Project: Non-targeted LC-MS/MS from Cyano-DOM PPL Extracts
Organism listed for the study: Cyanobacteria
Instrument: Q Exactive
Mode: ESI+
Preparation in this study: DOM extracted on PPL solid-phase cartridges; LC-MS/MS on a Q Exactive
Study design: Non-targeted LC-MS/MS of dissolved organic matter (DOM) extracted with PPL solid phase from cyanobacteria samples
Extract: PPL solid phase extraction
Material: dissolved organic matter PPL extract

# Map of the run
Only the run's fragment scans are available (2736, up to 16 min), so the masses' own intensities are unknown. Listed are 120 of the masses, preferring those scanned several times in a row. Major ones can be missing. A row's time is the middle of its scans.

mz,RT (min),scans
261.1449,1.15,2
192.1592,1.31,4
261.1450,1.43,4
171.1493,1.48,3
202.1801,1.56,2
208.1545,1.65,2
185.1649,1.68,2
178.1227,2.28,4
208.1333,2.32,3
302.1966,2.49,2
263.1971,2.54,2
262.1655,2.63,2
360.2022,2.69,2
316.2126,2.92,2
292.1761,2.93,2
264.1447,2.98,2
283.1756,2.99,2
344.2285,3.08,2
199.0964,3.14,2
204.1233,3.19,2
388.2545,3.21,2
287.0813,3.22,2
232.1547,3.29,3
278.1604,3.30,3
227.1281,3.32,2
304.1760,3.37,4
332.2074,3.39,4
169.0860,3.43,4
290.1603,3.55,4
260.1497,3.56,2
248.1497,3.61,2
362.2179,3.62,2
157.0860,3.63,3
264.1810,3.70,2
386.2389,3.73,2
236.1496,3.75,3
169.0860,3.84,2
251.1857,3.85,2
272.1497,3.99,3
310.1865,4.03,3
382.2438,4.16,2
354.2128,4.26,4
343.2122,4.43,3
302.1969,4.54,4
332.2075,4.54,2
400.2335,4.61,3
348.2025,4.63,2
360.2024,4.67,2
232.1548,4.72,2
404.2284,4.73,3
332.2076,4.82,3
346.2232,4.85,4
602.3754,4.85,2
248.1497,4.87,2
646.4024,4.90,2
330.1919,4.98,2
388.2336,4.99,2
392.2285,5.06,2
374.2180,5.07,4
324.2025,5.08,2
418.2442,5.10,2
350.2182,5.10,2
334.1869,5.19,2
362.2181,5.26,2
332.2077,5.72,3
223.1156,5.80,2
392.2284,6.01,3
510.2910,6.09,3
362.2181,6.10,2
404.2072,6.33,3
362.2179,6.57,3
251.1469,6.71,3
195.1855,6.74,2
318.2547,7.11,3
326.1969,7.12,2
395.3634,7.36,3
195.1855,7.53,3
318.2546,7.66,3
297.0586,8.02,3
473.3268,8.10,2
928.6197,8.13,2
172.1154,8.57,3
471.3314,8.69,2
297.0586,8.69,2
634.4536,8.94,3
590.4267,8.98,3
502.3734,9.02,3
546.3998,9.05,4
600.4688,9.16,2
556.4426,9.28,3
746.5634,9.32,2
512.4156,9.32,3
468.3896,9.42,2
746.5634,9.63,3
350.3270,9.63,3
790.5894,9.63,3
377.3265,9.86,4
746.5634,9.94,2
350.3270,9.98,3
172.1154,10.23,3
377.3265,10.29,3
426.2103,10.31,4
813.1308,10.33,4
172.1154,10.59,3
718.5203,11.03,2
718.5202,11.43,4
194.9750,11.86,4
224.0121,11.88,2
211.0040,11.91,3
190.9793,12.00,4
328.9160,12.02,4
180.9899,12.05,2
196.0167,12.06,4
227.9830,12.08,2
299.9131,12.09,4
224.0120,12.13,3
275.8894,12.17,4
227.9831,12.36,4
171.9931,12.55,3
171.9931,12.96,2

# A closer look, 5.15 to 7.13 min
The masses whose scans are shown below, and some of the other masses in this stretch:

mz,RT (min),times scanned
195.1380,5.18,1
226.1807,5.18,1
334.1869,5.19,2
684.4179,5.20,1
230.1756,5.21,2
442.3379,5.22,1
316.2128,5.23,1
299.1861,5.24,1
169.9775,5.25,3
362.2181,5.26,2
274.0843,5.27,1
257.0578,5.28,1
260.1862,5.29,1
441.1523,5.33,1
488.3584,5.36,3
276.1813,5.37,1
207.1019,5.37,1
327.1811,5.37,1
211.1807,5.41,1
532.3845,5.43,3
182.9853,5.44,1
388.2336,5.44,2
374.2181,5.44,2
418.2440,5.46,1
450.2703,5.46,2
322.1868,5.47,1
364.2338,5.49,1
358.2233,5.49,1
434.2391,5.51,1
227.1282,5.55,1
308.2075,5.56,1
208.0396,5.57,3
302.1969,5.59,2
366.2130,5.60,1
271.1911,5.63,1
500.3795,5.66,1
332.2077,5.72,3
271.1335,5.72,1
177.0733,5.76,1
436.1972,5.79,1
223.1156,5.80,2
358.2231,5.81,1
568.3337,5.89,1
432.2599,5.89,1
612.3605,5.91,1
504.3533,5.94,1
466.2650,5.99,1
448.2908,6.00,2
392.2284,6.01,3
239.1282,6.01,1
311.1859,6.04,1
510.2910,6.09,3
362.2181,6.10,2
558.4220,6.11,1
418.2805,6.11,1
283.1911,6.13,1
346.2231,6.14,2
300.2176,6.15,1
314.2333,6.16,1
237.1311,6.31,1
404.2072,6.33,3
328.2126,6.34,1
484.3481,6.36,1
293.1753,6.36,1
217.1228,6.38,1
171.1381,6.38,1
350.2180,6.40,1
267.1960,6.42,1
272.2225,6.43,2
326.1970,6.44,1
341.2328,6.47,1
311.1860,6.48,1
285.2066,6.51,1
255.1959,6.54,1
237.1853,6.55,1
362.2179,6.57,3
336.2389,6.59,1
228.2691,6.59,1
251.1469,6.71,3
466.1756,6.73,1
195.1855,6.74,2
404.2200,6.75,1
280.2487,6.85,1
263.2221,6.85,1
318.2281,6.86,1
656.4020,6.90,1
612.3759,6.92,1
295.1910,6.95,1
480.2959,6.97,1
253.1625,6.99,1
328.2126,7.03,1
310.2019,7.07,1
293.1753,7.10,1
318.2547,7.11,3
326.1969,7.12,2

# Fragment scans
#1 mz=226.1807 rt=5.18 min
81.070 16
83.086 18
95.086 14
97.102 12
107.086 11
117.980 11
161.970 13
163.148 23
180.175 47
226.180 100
Composition C13H24NO2+; not identified further. Confidence 1.00.
Annotated peaks: 226.180 precursor; 180.175 C12H22N+ loss of CH2O2; 163.148 C12H19+ loss of CH5NO2; 107.086 C8H11+; 97.102 C7H13+; 95.086 C7H11+; 83.086 C6H11+; 81.070 C6H9+

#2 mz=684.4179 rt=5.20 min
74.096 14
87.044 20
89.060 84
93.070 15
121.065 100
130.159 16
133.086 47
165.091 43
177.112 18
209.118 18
Tentatively OCCOCCOCCOCCOCCOCCOCCOCCOCCOCCOCCOCCOCCOc1ccccc1 (C32H58O14, [M+NH4]+). Confidence 0.58. Likely class: Phenol ethers.
Annotated peaks: 209.118 C12H17O3+; 177.112 C8H17O4+; 165.091 C10H13O2+; 121.065 C8H9O+; 93.070 C7H9+; 89.060 C4H9O2+; 87.044 C4H7O2+
Structure candidates for C32H58O14 [M+NH4]+, most likely first: 0.58 OCCOCCOCCOCCOCCOCCOCCOCCOCCOCCOCCOCCOCCOc1ccccc1; 0.42 none of these

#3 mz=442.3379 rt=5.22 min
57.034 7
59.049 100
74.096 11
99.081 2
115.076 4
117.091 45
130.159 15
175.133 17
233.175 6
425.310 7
[M+NH4]+ of C21H44O8, probably PPG (7), CC(O)COC(C)COC(C)COC(C)COC(C)COC(C)COC(C)CO. Confidence 0.85. Likely class: Organooxygen compounds.
Annotated peaks: 425.310 C21H45O8+ loss of NH3; 233.175 C12H25O4+; 175.133 C9H19O3+; 117.091 C6H13O2+; 59.049 C3H7O+; 57.034 C3H5O+
Structure candidates for C21H44O8 [M+NH4]+, most likely first: 0.85 PPG (7), CC(O)COC(C)COC(C)COC(C)COC(C)COC(C)COC(C)CO; 0.03 CC(O)COCC(C)OCC(C)OCC(C)OCC(C)OCC(C)OCC(C)O; 0.12 none of these

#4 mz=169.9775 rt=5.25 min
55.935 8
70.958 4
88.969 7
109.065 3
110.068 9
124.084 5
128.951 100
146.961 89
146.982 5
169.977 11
Likely inorganic or metal-containing ion. Confidence 0.80.

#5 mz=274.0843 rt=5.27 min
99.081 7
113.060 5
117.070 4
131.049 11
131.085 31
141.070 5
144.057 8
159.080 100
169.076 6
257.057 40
Best ion formula, uncertain: C11H17NO5P+. Confidence 0.63.
Annotated peaks: 257.057 C11H14O5P+ loss of NH3; 141.070 C11H9+; 131.085 C10H11+; 131.049 C9H7O+; 117.070 C9H9+; 113.060 C6H9O2+; 99.081 C6H11O+

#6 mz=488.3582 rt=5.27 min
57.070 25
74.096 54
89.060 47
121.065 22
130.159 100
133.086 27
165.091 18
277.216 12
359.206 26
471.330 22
Best ion formula, uncertain: C26H50NO7+. Confidence 0.90.
Annotated peaks: 471.330 C26H47O7+ loss of NH3; 359.206 C18H31O7+; 165.091 C10H13O2+; 121.065 C8H9O+; 57.070 C4H9+

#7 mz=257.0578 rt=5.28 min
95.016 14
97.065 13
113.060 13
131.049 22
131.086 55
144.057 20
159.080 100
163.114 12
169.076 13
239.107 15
Mass differences fit H3PO4 to 159.080. By mass alone: 131.086 C10H11+. Ranked ion formulas (unconfirmed): C11H14O5P+ 0.27. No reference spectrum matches.

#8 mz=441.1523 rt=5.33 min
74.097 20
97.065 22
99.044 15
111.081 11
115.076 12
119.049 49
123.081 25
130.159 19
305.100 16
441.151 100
Ion C22H26NaO8+, likely [M+Na]+ of C22H26O8; structure open. Confidence 0.78.
Annotated peaks: 441.151 precursor; 305.100 C14H18NaO6+; 123.081 C8H11O+; 119.049 C8H7O+; 115.076 C6H11O2+; 111.081 C7H11O+; 99.044 C5H7O2+; 97.065 C6H9O+

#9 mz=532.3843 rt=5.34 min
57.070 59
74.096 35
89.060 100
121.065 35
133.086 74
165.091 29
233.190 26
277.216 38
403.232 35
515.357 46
Best ion formula, uncertain: C28H54NO8+. Confidence 0.83.
Annotated peaks: 515.357 C28H51O8+ loss of NH3; 403.232 C20H35O8+; 277.216 C18H29O2+; 233.190 C16H25O+; 165.091 C10H13O2+; 121.065 C8H9O+; 57.070 C4H9+

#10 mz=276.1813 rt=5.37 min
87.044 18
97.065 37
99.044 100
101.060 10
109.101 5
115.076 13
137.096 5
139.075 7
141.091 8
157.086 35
Ion C13H26NO5+, likely [M+NH4]+ of C13H22O5; structure open. Confidence 0.89.
Annotated peaks: 157.086 C8H13O3+; 141.091 C8H13O2+; 139.075 C8H11O2+; 137.096 C9H13O+; 115.076 C6H11O2+; 109.101 C8H13+; 101.060 C5H9O2+; 99.044 C5H7O2+; 97.065 C6H9O+; 87.044 C4H7O2+

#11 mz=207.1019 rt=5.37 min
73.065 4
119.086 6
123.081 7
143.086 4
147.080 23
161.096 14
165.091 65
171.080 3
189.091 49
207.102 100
Composition C12H15O3+; not identified further. Confidence 1.00.
Annotated peaks: 207.102 precursor; 189.091 C12H13O2+ loss of H2O; 171.080 C12H11O+ loss of 2 H2O; 165.091 C10H13O2+ loss of C2H2O; 161.096 C11H13O+ loss of CH2O2; 147.080 C10H11O+ loss of C2H4O2; 143.086 C11H11+ loss of CH2O2 + H2O; 123.081 C8H11O+ loss of C4H4O2; 119.086 C9H11+ loss of C3H4O3; 73.065 C4H9O+

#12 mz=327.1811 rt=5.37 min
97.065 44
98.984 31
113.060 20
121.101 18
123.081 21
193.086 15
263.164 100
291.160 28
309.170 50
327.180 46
Composition C17H27O6+; not identified further. Confidence 0.99.
Annotated peaks: 327.180 precursor; 309.170 C17H25O5+ loss of H2O; 291.160 C17H23O4+ loss of 2 H2O; 263.164 C16H23O3+ loss of CH2O2 + H2O; 193.086 C11H13O3+; 123.081 C8H11O+; 121.101 C9H13+; 113.060 C6H9O2+; 97.065 C6H9O+

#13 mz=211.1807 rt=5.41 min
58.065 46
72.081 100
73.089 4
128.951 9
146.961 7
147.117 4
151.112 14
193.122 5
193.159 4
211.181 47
Best ion formula, uncertain: C12H23N2O+. Confidence 0.74.
Annotated peaks: 211.181 precursor; 151.112 C10H15O+ loss of C2H8N2; 147.117 C11H15+; 72.081 C4H10N+; 58.065 C3H8N+

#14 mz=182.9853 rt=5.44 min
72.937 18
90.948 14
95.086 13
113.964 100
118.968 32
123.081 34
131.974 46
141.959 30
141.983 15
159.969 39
Likely inorganic or metal-containing ion. Confidence 0.80.

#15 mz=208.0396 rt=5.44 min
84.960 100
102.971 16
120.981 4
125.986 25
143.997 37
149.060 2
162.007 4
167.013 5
Probably not a sample metabolite as such: calcium adduct ion, CaC7H10N3O2+. Confidence 0.80.

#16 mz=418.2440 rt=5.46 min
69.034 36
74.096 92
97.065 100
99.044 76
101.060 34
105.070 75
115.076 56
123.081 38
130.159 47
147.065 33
Best ion formula, uncertain: C20H36NO8+. Confidence 0.80.
Annotated peaks: 147.065 C6H11O4+; 123.081 C8H11O+; 115.076 C6H11O2+; 105.070 C8H9+; 101.060 C5H9O2+; 99.044 C5H7O2+; 97.065 C6H9O+; 69.034 C4H5O+

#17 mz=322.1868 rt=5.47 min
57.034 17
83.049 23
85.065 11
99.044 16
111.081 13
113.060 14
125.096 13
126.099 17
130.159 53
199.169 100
Best ion formula, uncertain: C14H28NO7+. Confidence 0.88.
Annotated peaks: 199.169 C12H23O2+; 125.096 C8H13O+; 113.060 C6H9O2+; 111.081 C7H11O+; 99.044 C5H7O2+; 85.065 C5H9O+; 83.049 C5H7O+; 57.034 C3H5O+

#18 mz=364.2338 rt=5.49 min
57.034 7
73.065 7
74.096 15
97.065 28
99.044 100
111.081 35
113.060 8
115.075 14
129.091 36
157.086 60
Ion C17H34NO7+, likely [M+NH4]+ of C17H30O7; structure open. Confidence 0.73.
Annotated peaks: 157.086 C8H13O3+; 129.091 C7H13O2+; 115.075 C6H11O2+; 113.060 C6H9O2+; 111.081 C7H11O+; 99.044 C5H7O2+; 97.065 C6H9O+; 73.065 C4H9O+; 57.034 C3H5O+

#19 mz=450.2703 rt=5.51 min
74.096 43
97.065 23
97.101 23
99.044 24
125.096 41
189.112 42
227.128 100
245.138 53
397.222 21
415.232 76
Composition C21H40NO9+; not identified further. Confidence 1.00. Likely class: Glycerolipids.
Annotated peaks: 415.232 C21H35O8+ loss of H2O + NH3; 397.222 C21H33O7+ loss of 2 H2O + NH3; 245.138 C12H21O5+; 227.128 C12H19O4+; 189.112 C9H17O4+; 125.096 C8H13O+; 99.044 C5H7O2+; 97.101 C7H13+; 97.065 C6H9O+

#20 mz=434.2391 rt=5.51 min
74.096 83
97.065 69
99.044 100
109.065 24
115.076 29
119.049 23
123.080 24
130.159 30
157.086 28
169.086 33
Best ion formula, uncertain: C20H36NO9+. Confidence 0.62.
Annotated peaks: 169.086 C9H13O3+; 157.086 C8H13O3+; 123.080 C8H11O+; 119.049 C8H7O+; 115.076 C6H11O2+; 109.065 C7H9O+; 99.044 C5H7O2+; 97.065 C6H9O+

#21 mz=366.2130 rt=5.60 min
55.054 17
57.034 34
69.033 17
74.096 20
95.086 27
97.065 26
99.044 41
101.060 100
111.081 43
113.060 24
Composition C16H32NO8+; not identified further. Confidence 0.97.
Annotated peaks: 113.060 C6H9O2+; 111.081 C7H11O+; 101.060 C5H9O2+; 99.044 C5H7O2+; 97.065 C6H9O+; 95.086 C7H11+; 69.033 C4H5O+; 57.034 C3H5O+; 55.054 C4H7+

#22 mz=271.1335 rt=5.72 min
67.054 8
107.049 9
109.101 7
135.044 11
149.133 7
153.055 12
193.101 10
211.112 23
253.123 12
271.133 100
Composition C17H19O3+; not identified further. Confidence 1.00.
Annotated peaks: 271.133 precursor; 253.123 C17H17O2+ loss of H2O; 211.112 C15H15O+ loss of C2H4O2; 193.101 C15H13+ loss of C2H6O3; 153.055 C8H9O3+; 135.044 C8H7O2+; 109.101 C8H13+; 107.049 C7H7O+; 67.054 C5H7+

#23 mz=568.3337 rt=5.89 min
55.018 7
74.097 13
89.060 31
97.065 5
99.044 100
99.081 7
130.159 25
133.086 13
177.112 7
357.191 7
Composition C26H50NO12+; not identified further. Confidence 0.99.
Annotated peaks: 177.112 C8H17O4+; 99.081 C6H11O+; 99.044 C5H7O2+; 97.065 C6H9O+; 89.060 C4H9O2+; 55.018 C3H3O+

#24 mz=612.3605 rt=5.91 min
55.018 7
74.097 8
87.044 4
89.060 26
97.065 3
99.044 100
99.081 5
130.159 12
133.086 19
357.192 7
Ion C28H54NO13+, likely [M+NH4]+ of C28H50O13; structure open. Confidence 0.97. Likely class: Carboxylic acids and derivatives.
Annotated peaks: 99.081 C6H11O+; 99.044 C5H7O2+; 89.060 C4H9O2+; 87.044 C4H7O2+; 55.018 C3H3O+

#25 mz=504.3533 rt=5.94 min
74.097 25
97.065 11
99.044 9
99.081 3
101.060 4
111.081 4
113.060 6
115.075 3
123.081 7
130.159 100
By mass alone: 130.159 C8H20N+, 74.097 C4H12N+. Ranked ion formulas (unconfirmed): C26H50NO8+ 0.43. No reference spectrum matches.

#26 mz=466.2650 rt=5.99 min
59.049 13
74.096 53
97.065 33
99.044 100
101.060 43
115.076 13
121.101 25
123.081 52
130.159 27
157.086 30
Best ion formula, uncertain: C21H40NO10+. Confidence 0.76.
Annotated peaks: 157.086 C8H13O3+; 123.081 C8H11O+; 121.101 C9H13+; 115.076 C6H11O2+; 101.060 C5H9O2+; 99.044 C5H7O2+; 97.065 C6H9O+; 59.049 C3H7O+

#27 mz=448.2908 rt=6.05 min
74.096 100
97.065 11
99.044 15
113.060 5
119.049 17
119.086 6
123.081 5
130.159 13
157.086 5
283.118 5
Best ion formula, uncertain: C22H42NO8+. Confidence 0.59.
Annotated peaks: 157.086 C8H13O3+; 123.081 C8H11O+; 119.086 C9H11+; 119.049 C8H7O+; 113.060 C6H9O2+; 99.044 C5H7O2+; 97.065 C6H9O+

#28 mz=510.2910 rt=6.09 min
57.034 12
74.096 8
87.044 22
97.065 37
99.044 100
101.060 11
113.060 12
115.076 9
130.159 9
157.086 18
Best ion formula, uncertain: C23H44NO11+. Confidence 0.56.
Annotated peaks: 157.086 C8H13O3+; 130.159 C8H20N+; 115.076 C6H11O2+; 113.060 C6H9O2+; 101.060 C5H9O2+; 99.044 C5H7O2+; 97.065 C6H9O+; 87.044 C4H7O2+; 74.096 C4H12N+; 57.034 C3H5O+

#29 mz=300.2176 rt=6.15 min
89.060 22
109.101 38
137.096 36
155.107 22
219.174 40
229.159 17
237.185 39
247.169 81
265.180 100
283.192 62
Composition C16H30NO4+; not identified further. Confidence 1.00.
Annotated peaks: 283.192 C16H27O4+ loss of NH3; 265.180 C16H25O3+ loss of H2O + NH3; 247.169 C16H23O2+ loss of 2 H2O + NH3; 237.185 C15H25O2+ loss of CH5NO2; 229.159 C16H21O+; 219.174 C15H23O+; 155.107 C9H15O2+; 137.096 C9H13O+; 109.101 C8H13+

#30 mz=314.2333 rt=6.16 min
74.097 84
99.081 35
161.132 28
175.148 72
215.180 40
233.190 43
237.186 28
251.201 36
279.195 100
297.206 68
Composition C17H32NO4+; not identified further. Confidence 0.96.
Annotated peaks: 297.206 C17H29O4+ loss of NH3; 279.195 C17H27O3+ loss of H2O + NH3; 251.201 C16H27O2+ loss of CH5NO2; 237.186 C15H25O2+ loss of C2H7NO2; 233.190 C16H25O+; 215.180 C16H23+; 161.132 C12H17+; 99.081 C6H11O+

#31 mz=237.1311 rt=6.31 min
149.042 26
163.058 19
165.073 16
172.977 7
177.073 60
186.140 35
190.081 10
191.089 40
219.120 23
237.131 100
Composition C14H21OS+; not identified further. Confidence 0.99.
Annotated peaks: 237.131 precursor; 219.120 C14H19S+ loss of H2O; 191.089 C12H15S+ loss of C2H6O; 190.081 C12H14S+•; 186.140 C14H18+•; 177.073 C11H13S+ loss of C3H8O; 165.073 C10H13S+ loss of C4H8O; 163.058 C10H11S+ loss of C4H10O; 149.042 C9H9S+ loss of C5H12O

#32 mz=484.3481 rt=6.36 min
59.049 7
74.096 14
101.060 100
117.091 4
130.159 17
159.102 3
Ion C23H50NO9+, likely [M+NH4]+ of C23H46O9; structure open. Confidence 0.96.
Annotated peaks: 101.060 C5H9O2+; 59.049 C3H7O+
Structure candidates for C23H46O9 [M+NH4]+, most likely first: 0.10 CC(=O)OC(C)COC(C)COC(C)COC(C)COC(C)COC(C)COC(C)CO (in silico); 0.09 CC(=O)OCC(C)OCC(C)OCC(C)OCC(C)OCC(C)OCC(C)OCC(C)O (in silico); 0.81 none of these

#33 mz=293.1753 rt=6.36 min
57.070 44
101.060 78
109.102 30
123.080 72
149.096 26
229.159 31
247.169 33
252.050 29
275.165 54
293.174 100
Composition C17H25O4+; not identified further. Confidence 0.98.
Annotated peaks: 293.174 precursor; 275.165 C17H23O3+ loss of H2O; 247.169 C16H23O2+ loss of CH2O2; 229.159 C16H21O+ loss of CH2O2 + H2O; 149.096 C10H13O+; 123.080 C8H11O+; 109.102 C8H13+; 101.060 C5H9O2+; 57.070 C4H9+

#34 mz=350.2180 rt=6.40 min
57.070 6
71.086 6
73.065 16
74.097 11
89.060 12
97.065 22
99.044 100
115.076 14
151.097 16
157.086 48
Ion C16H32NO7+, likely [M+NH4]+ of C16H28O7; structure open. Confidence 0.79.
Annotated peaks: 157.086 C8H13O3+; 151.097 C6H15O4+; 115.076 C6H11O2+; 99.044 C5H7O2+; 97.065 C6H9O+; 89.060 C4H9O2+; 73.065 C4H9O+; 71.086 C5H11+; 57.070 C4H9+

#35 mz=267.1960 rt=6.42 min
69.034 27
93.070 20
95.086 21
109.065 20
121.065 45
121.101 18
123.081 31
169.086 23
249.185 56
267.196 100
Composition C16H27O3+; not identified further. Confidence 1.00.
Annotated peaks: 267.196 precursor; 249.185 C16H25O2+ loss of H2O; 169.086 C9H13O3+ loss of C7H14; 123.081 C8H11O+; 121.101 C9H13+; 121.065 C8H9O+; 109.065 C7H9O+; 95.086 C7H11+; 93.070 C7H9+; 69.034 C4H5O+

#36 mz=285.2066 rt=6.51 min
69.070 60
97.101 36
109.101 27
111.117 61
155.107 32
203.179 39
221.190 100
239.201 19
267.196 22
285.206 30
Composition C16H29O4+; not identified further. Confidence 0.99.
Annotated peaks: 285.206 precursor; 267.196 C16H27O3+ loss of H2O; 239.201 C15H27O2+ loss of CH2O2; 221.190 C15H25O+ loss of CH2O2 + H2O; 203.179 C15H23+; 155.107 C9H15O2+; 111.117 C8H15+; 109.101 C8H13+; 97.101 C7H13+; 69.070 C5H9+

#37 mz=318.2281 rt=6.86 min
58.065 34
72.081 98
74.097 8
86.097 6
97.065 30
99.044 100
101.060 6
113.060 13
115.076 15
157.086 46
Best ion formula, uncertain: C16H32NO5+. This spectrum alone may not be enough to confirm it. Confidence 0.69.
Annotated peaks: 157.086 C8H13O3+; 115.076 C6H11O2+; 113.060 C6H9O2+; 101.060 C5H9O2+; 99.044 C5H7O2+; 97.065 C6H9O+; 86.097 C5H12N+; 74.097 C4H12N+; 72.081 C4H10N+; 58.065 C3H8N+

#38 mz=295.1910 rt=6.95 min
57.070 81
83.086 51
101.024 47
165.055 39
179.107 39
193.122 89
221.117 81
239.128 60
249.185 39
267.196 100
Composition C17H27O4+; not identified further. Confidence 0.99.
Annotated peaks: 267.196 C16H27O3+ loss of CO; 249.185 C16H25O2+ loss of CH2O2; 239.128 C13H19O4+ loss of C4H8; 221.117 C13H17O3+ loss of C4H10O; 193.122 C12H17O2+; 179.107 C11H15O2+; 165.055 C9H9O3+; 101.024 C4H5O3+; 83.086 C6H11+; 57.070 C4H9+

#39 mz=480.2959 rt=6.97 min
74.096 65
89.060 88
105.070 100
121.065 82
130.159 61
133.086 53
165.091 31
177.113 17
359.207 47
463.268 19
Composition C26H42NO7+; not identified further. Confidence 0.93.
Annotated peaks: 463.268 C26H39O7+ loss of NH3; 359.207 C18H31O7+; 165.091 C10H13O2+; 121.065 C8H9O+; 105.070 C8H9+

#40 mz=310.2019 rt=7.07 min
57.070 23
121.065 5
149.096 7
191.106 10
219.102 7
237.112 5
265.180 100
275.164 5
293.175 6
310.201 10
Composition C17H28NO4+; not identified further. Confidence 1.00.
Annotated peaks: 310.201 precursor; 293.175 C17H25O4+ loss of NH3; 275.164 C17H23O3+ loss of H2O + NH3; 265.180 C16H25O3+ loss of CH3NO; 237.112 C13H17O4+ loss of C4H11N; 191.106 C12H15O2+; 149.096 C10H13O+; 121.065 C8H9O+; 57.070 C4H9+

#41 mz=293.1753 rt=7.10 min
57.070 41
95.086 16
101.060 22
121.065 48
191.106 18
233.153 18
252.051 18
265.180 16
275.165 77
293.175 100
Ion C17H25O4+, likely [M+H]+ of C17H24O4; structure open. Confidence 0.83.
Annotated peaks: 293.175 precursor; 275.165 C17H23O3+ loss of H2O; 265.180 C16H25O3+ loss of CO; 233.153 C15H21O2+ loss of C2H4O2; 191.106 C12H15O2+; 121.065 C8H9O+; 101.060 C5H9O2+; 95.086 C7H11+; 57.070 C4H9+

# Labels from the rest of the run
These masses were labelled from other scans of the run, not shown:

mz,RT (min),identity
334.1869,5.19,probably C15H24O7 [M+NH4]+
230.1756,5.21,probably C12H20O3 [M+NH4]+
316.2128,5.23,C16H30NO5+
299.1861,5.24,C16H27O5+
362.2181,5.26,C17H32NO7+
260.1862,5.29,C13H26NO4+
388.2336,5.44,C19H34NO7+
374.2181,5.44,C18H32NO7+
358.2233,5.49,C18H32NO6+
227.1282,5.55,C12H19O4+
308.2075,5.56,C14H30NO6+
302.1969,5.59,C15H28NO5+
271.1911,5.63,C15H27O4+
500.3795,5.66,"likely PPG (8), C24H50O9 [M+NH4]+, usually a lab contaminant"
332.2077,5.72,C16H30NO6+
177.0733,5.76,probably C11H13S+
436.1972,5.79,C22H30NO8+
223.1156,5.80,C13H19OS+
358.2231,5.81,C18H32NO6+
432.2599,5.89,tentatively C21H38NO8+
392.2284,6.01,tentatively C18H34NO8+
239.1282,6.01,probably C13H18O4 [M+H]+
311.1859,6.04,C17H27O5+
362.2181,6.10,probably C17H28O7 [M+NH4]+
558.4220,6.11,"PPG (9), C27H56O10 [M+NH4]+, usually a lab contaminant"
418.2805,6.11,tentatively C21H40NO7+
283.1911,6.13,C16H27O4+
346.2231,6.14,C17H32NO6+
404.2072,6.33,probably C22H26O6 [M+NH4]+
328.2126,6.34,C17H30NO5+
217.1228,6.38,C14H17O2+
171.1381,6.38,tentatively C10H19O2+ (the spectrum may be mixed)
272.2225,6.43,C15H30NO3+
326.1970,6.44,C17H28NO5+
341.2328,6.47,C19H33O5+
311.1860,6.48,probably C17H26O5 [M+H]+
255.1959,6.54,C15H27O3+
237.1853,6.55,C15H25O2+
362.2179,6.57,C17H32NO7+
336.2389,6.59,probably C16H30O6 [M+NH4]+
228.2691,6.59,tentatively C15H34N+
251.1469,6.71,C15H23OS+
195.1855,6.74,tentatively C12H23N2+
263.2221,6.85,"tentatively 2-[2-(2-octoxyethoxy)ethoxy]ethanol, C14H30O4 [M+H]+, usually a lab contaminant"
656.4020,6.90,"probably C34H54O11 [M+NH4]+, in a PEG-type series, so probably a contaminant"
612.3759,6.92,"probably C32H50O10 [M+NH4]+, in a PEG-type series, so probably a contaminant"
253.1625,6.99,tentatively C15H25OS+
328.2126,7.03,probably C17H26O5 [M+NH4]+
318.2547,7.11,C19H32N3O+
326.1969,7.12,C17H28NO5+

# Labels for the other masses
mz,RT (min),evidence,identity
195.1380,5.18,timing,probably [M+H-H2O]+ of the molecule that gives 230.1756 (C12H20O3)
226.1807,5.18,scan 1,C13H24NO2+
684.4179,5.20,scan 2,"tentatively OCCOCCOCCOCCOCCOCCOCCOCCOCCOCCOCCOCCOCCOc1ccccc1, C32H58O14 [M+NH4]+, usually a lab contaminant"
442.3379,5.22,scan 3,"likely PPG (7), C21H44O8 [M+NH4]+, usually a lab contaminant"
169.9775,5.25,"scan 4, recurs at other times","probably an inorganic or metal-containing ion (perhaps background, or a peak's tail)"
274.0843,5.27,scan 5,tentatively C11H17NO5P+
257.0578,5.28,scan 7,unknown
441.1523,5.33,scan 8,probably C22H26O8 [M+Na]+
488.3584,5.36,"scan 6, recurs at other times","tentatively C26H50NO7+ (perhaps background, or a peak's tail)"
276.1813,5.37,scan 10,probably C13H22O5 [M+NH4]+
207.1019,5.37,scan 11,C12H15O3+
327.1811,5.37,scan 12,C17H27O6+
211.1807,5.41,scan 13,tentatively C12H23N2O+
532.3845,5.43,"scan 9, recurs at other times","tentatively C28H54NO8+ (perhaps background, or a peak's tail)"
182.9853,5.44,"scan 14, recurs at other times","probably an inorganic or metal-containing ion (perhaps background, or a peak's tail)"
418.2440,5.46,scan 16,tentatively C20H36NO8+
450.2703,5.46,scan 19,C21H40NO9+
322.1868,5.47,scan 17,tentatively C14H28NO7+
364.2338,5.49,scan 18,probably C17H30O7 [M+NH4]+
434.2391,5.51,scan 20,tentatively C20H36NO9+
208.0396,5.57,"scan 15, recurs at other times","probably a calcium adduct ion (perhaps background, or a peak's tail)"
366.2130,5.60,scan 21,C16H32NO8+
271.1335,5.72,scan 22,C17H19O3+
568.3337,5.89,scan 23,C26H50NO12+
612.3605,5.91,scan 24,probably C28H50O13 [M+NH4]+
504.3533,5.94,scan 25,unknown
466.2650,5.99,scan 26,tentatively C21H40NO10+
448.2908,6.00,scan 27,tentatively C22H42NO8+
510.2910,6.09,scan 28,tentatively C23H44NO11+
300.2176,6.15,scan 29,C16H30NO4+
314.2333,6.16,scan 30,C17H32NO4+
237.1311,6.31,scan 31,C14H21OS+
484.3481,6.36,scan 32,probably C23H46O9 [M+NH4]+
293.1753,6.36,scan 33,C17H25O4+
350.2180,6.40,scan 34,probably C16H28O7 [M+NH4]+
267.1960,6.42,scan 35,C16H27O3+
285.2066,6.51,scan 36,C16H29O4+
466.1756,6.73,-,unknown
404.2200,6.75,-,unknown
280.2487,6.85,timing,"probably [M+NH4]+ of the molecule that gives 263.2221 (tentatively 2-[2-(2-octoxyethoxy)ethoxy]ethanol), usually a lab contaminant"
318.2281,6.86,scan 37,tentatively C16H32NO5+
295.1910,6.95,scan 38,C17H27O4+
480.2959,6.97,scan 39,"C26H42NO7+, in a PEG-type series, so probably a contaminant"
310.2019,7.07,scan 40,C17H28NO4+
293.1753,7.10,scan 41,probably C17H24O4 [M+H]+

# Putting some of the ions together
- At 5.21 min, 2 masses probably come from one molecule, C12H20O3: 230.1756 [M+NH4]+ and 195.1380 [M+H-H2O]+.
- At 6.85 min, 2 masses probably come from one molecule, tentatively 2-[2-(2-octoxyethoxy)ethoxy]ethanol (C14H30O4), usually a lab contaminant: 263.2221 [M+H]+ and 280.2487 [M+NH4]+.